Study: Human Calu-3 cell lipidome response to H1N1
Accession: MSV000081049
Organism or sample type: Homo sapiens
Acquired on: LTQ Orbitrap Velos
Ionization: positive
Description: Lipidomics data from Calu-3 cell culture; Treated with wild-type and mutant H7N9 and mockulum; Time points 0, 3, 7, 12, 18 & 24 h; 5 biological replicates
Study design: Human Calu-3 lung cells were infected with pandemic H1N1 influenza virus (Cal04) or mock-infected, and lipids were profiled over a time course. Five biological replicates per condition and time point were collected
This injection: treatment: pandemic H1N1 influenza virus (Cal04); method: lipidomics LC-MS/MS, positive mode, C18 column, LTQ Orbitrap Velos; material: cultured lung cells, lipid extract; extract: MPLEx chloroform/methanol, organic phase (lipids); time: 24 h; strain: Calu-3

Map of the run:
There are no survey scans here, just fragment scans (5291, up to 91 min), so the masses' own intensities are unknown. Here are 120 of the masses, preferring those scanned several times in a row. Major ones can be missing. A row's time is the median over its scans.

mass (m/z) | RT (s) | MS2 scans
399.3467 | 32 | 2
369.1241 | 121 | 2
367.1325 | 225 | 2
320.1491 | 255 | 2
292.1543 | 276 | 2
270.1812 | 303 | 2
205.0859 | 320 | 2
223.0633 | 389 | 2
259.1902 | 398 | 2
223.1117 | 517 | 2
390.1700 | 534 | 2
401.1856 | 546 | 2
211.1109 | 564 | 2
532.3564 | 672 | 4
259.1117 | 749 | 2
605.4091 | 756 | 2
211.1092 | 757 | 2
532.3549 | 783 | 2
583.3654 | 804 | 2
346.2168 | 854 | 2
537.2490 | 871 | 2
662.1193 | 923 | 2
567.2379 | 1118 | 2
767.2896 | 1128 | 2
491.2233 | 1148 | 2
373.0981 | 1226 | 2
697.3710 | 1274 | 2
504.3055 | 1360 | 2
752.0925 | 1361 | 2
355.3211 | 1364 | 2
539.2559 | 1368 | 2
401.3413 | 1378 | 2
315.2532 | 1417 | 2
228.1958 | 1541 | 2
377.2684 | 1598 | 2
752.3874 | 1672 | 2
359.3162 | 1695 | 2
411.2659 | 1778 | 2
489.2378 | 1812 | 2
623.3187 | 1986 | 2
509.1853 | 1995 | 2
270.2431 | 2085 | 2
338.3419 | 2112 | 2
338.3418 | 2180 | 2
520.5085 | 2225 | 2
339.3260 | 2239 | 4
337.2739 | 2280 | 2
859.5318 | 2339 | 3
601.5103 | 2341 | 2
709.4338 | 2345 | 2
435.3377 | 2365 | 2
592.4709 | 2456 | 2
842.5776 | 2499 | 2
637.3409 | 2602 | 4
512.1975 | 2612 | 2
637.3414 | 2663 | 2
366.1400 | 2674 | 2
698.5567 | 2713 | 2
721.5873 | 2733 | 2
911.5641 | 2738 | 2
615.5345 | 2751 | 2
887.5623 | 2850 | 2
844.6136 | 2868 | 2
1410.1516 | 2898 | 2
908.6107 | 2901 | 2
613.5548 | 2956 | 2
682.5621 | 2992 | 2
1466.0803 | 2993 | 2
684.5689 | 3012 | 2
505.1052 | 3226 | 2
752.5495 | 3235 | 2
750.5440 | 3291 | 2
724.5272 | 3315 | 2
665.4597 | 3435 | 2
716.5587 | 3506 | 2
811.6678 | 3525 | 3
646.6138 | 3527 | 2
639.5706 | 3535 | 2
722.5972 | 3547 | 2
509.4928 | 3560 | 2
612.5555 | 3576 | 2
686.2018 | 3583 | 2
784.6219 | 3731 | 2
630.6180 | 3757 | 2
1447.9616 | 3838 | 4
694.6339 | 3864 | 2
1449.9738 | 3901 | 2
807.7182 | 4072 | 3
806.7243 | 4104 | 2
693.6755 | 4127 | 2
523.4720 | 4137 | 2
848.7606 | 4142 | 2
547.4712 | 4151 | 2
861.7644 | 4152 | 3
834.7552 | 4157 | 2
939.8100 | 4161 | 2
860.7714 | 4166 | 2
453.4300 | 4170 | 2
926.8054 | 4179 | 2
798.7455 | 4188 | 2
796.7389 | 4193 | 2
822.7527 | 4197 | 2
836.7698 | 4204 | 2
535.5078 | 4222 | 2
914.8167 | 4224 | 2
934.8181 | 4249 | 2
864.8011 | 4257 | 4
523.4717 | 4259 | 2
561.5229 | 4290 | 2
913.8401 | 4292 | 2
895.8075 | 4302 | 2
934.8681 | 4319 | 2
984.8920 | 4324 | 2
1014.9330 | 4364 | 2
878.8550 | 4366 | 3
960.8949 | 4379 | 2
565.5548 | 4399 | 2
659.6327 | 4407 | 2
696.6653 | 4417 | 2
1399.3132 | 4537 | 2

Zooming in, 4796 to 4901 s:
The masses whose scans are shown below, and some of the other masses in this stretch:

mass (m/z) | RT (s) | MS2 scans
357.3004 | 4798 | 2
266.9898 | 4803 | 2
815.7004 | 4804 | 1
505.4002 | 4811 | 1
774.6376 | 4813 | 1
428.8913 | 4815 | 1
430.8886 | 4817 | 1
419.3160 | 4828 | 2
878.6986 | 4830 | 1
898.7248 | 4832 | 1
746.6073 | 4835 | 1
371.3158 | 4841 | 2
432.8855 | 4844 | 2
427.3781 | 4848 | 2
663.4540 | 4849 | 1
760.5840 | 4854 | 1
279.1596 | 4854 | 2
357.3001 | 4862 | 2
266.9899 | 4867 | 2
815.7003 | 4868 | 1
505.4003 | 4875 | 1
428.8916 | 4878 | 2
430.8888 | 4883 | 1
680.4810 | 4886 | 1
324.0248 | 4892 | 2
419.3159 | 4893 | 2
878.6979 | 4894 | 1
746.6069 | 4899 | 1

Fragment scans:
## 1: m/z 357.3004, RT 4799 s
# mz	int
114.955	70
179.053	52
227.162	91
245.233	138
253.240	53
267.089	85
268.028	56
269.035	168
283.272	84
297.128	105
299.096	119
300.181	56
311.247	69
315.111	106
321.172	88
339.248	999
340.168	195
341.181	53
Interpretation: Tentative composition C21H41O4+. A better scan would help confirm this.

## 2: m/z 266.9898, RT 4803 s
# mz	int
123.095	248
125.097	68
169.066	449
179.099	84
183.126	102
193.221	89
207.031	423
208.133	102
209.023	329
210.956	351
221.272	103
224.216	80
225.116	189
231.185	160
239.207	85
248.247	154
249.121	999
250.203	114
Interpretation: Reads as inorganic or metal-containing ion. A better scan would help confirm this. Estimated probability 0.78.

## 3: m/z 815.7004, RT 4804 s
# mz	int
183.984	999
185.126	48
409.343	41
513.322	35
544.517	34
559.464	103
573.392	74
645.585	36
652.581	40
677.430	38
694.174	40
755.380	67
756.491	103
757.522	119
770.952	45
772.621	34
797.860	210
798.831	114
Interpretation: Tentative composition C47H96N2O6P+.

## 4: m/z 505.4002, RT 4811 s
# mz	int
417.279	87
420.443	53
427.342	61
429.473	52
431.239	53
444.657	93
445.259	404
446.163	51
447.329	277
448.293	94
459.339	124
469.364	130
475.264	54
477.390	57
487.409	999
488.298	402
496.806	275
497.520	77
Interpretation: Tentative composition C30H53N2O4+. A better scan would help confirm this. Some main peaks are unassigned, so the spectrum may be mixed.

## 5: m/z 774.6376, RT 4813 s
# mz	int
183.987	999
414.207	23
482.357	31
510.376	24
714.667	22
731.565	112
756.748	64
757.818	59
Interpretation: Tentative composition C44H89NO7P+. A better scan would help confirm this.

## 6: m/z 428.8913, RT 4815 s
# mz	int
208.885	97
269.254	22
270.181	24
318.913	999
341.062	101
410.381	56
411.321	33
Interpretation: Reads as inorganic or metal-containing ion. Estimated probability 0.80.

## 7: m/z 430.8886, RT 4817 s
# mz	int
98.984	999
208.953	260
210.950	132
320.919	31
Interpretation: Reads as inorganic or metal-containing ion. Estimated probability 0.80.

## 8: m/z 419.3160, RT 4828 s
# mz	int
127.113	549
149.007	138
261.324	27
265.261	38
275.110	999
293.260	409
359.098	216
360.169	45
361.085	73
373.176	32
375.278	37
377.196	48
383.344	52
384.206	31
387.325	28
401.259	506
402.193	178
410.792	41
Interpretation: Composition C26H43O4+; not identified further. A better scan would help confirm this. Some main peaks are unassigned, so the spectrum may be mixed.

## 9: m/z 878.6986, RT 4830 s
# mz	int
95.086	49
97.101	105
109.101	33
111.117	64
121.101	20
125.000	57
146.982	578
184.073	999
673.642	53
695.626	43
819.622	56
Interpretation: Tentative composition C52H97NO7P+. The call may need more than this one scan. Estimated probability 0.62.

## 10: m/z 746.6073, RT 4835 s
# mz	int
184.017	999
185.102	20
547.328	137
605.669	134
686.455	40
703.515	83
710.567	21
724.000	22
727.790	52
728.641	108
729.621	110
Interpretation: Tentative composition C42H85NO7P+. A better scan would help confirm this.

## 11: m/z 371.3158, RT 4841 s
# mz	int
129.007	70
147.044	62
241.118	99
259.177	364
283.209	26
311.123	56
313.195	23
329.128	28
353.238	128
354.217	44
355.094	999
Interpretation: Composition C22H43O4+; not identified further. A better scan would help confirm this. Some main peaks are unassigned, so the spectrum may be mixed.

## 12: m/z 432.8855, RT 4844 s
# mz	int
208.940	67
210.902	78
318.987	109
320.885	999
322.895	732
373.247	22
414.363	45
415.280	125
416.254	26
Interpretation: Reads as inorganic or metal-containing ion. A better scan would help confirm this. Estimated probability 0.78.

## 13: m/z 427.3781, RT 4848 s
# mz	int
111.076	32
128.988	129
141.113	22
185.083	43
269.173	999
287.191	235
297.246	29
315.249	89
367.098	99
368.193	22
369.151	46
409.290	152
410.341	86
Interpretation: Composition C26H51O4+; not identified further. A better scan would help confirm this. Some main peaks are unassigned, so the spectrum may be mixed.

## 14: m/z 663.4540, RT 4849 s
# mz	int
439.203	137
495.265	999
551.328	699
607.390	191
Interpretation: Tris(2,4-di-tert-butylphenyl)phosphate, C42H63O4P, [M+H]+, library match (level 2). SMILES CC(C)(C)c1ccc(OP(=O)(Oc2ccc(C(C)(C)C)cc2C(C)(C)C)Oc2ccc(C(C)(C)C)cc2C(C)(C)C)c(C(C)(C)C)c1. Class: Organic phosphoric acids and derivatives.

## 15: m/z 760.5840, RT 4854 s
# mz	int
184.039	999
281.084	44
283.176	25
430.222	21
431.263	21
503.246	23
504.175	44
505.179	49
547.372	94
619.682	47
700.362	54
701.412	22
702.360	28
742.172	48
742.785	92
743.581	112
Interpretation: Composition C42H83NO8P+; not identified further. Estimated probability 0.99. Class: Glycerophospholipids.

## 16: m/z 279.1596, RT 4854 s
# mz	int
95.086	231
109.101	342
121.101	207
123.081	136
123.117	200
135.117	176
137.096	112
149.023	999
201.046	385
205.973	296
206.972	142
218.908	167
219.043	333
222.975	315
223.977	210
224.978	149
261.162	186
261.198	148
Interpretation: [M+H]+ of C16H22O4; a weak lead is Dibutyl phthalate, CCCCOC(=O)c1ccccc1C(=O)OCCCC or something close to it. Estimated probability 0.52. Class: Benzene and substituted derivatives.
Ranked candidates for C16H22O4 [M+H]+: Dibutyl phthalate, CCCCOC(=O)c1ccccc1C(=O)OCCCC (10%); Octyl hydrogen phthalate, CCCCCCCCOC(=O)c1ccccc1C(=O)O (4%); none of these (86%)

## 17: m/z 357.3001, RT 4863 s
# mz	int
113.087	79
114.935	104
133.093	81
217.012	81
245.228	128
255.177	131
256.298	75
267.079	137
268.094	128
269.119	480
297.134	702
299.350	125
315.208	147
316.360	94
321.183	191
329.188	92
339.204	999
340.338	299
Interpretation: Tentative composition C21H41O4+. A better scan would help confirm this.

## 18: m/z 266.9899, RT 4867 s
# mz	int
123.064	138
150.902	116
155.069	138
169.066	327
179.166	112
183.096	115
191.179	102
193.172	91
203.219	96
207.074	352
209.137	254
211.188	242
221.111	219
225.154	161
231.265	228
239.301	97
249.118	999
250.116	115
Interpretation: Reads as inorganic or metal-containing ion. A better scan would help confirm this. Estimated probability 0.78.

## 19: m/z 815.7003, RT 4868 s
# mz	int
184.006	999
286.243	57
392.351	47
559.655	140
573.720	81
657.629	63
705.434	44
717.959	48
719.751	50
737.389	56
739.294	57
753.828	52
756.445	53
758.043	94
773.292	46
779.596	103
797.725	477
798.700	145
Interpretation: Tentative composition C47H96N2O6P+.

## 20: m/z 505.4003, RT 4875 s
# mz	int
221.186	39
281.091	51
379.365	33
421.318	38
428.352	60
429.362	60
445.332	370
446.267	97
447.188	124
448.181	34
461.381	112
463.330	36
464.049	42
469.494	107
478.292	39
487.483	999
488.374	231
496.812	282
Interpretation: Precursor loses NH3 to 488.374. Fragments: 488.374 C30H50NO4+, 445.332 C28H45O4+. Tentative composition C30H53N2O4+.

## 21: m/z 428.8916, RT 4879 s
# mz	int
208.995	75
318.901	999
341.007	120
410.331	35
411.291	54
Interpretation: Composition C9H16Cl6O4P+; not identified further. A better scan would help confirm this.

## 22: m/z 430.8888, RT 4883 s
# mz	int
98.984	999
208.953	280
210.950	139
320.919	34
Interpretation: Reads as inorganic or metal-containing ion. Estimated probability 0.80.

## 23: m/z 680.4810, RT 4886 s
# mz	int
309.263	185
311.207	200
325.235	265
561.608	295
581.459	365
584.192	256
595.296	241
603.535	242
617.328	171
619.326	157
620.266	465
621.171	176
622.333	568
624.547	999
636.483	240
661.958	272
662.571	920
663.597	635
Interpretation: Tentative composition C42H67NO4P+. This ion alone may not settle the call.

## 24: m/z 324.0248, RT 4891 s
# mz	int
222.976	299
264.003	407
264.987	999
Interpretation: Precursor loses C2H4O2 to 264.003. Candidate ion formulas, none certain: C8H16KNO8P+, score 0.11.

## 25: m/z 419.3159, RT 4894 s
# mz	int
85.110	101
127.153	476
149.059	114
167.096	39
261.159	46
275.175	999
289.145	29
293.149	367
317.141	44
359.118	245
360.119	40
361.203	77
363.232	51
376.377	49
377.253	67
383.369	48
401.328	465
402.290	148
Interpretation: Tentative composition C26H43O4+. A better scan would help confirm this. Some main peaks are unassigned, so the spectrum may be mixed.

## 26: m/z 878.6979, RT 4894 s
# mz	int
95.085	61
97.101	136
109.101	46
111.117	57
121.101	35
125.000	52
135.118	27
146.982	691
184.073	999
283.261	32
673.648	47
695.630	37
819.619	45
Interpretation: By mass alone: 111.117 C8H15+, 97.101 C7H13+, 95.085 C7H11+.

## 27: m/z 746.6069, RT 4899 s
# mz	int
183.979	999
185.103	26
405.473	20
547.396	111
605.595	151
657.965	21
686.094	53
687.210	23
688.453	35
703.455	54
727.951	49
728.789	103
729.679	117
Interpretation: Tentative composition C42H85NO7P+.

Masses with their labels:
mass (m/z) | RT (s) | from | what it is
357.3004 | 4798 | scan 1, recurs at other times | tentatively C21H41O4+ (perhaps background, or a peak's tail)
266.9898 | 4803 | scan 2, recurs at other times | probably an inorganic or metal-containing ion (perhaps background, or a peak's tail)
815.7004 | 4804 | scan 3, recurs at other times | tentatively C47H96N2O6P+ (perhaps background, or a peak's tail)
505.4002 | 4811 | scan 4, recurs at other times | tentatively C30H53N2O4+ (the spectrum may be mixed) (perhaps background, or a peak's tail)
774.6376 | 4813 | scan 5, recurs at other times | tentatively C44H89NO7P+ (perhaps background, or a peak's tail)
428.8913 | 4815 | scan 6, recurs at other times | probably an inorganic or metal-containing ion (perhaps background, or a peak's tail)
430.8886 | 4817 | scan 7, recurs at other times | probably an inorganic or metal-containing ion (perhaps background, or a peak's tail)
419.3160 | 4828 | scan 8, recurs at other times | probably C26H43O4+ (the spectrum may be mixed) (perhaps background, or a peak's tail)
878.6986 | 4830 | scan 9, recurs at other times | tentatively C52H97NO7P+ (perhaps background, or a peak's tail)
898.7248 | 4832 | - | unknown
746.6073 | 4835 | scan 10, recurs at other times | tentatively C42H85NO7P+ (perhaps background, or a peak's tail)
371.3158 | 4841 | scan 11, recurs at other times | probably C22H43O4+ (the spectrum may be mixed) (perhaps background, or a peak's tail)
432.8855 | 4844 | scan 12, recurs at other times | probably an inorganic or metal-containing ion (perhaps background, or a peak's tail)
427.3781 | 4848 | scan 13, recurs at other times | probably C26H51O4+ (the spectrum may be mixed) (perhaps background, or a peak's tail)
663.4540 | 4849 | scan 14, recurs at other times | putatively Tris(2,4-di-tert-butylphenyl)phosphate, C42H63O4P [M+H]+, usually a lab contaminant (perhaps background, or a peak's tail)
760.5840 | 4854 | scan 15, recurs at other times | C42H83NO8P+ (perhaps background, or a peak's tail)
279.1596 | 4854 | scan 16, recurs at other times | tentatively Dibutyl phthalate or an isomer, C16H22O4 [M+H]+, usually a lab contaminant (perhaps background, or a peak's tail)
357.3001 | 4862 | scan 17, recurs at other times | tentatively C21H41O4+ (perhaps background, or a peak's tail)
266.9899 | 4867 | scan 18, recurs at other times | probably an inorganic or metal-containing ion (perhaps background, or a peak's tail)
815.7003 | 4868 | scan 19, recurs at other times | tentatively C47H96N2O6P+ (perhaps background, or a peak's tail)
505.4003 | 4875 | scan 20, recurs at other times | tentatively C30H53N2O4+ (perhaps background, or a peak's tail)
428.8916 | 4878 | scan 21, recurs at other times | probably C9H16Cl6O4P+ (perhaps background, or a peak's tail)
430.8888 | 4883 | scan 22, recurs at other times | probably an inorganic or metal-containing ion (perhaps background, or a peak's tail)
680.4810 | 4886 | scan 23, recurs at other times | tentatively C42H67NO4P+ (perhaps background, or a peak's tail)
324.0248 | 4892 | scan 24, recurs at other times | unknown (perhaps background, or a peak's tail)
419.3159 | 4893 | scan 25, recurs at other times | tentatively C26H43O4+ (the spectrum may be mixed) (perhaps background, or a peak's tail)
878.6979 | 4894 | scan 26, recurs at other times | unknown (perhaps background, or a peak's tail)
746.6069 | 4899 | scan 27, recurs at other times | tentatively C42H85NO7P+ (perhaps background, or a peak's tail)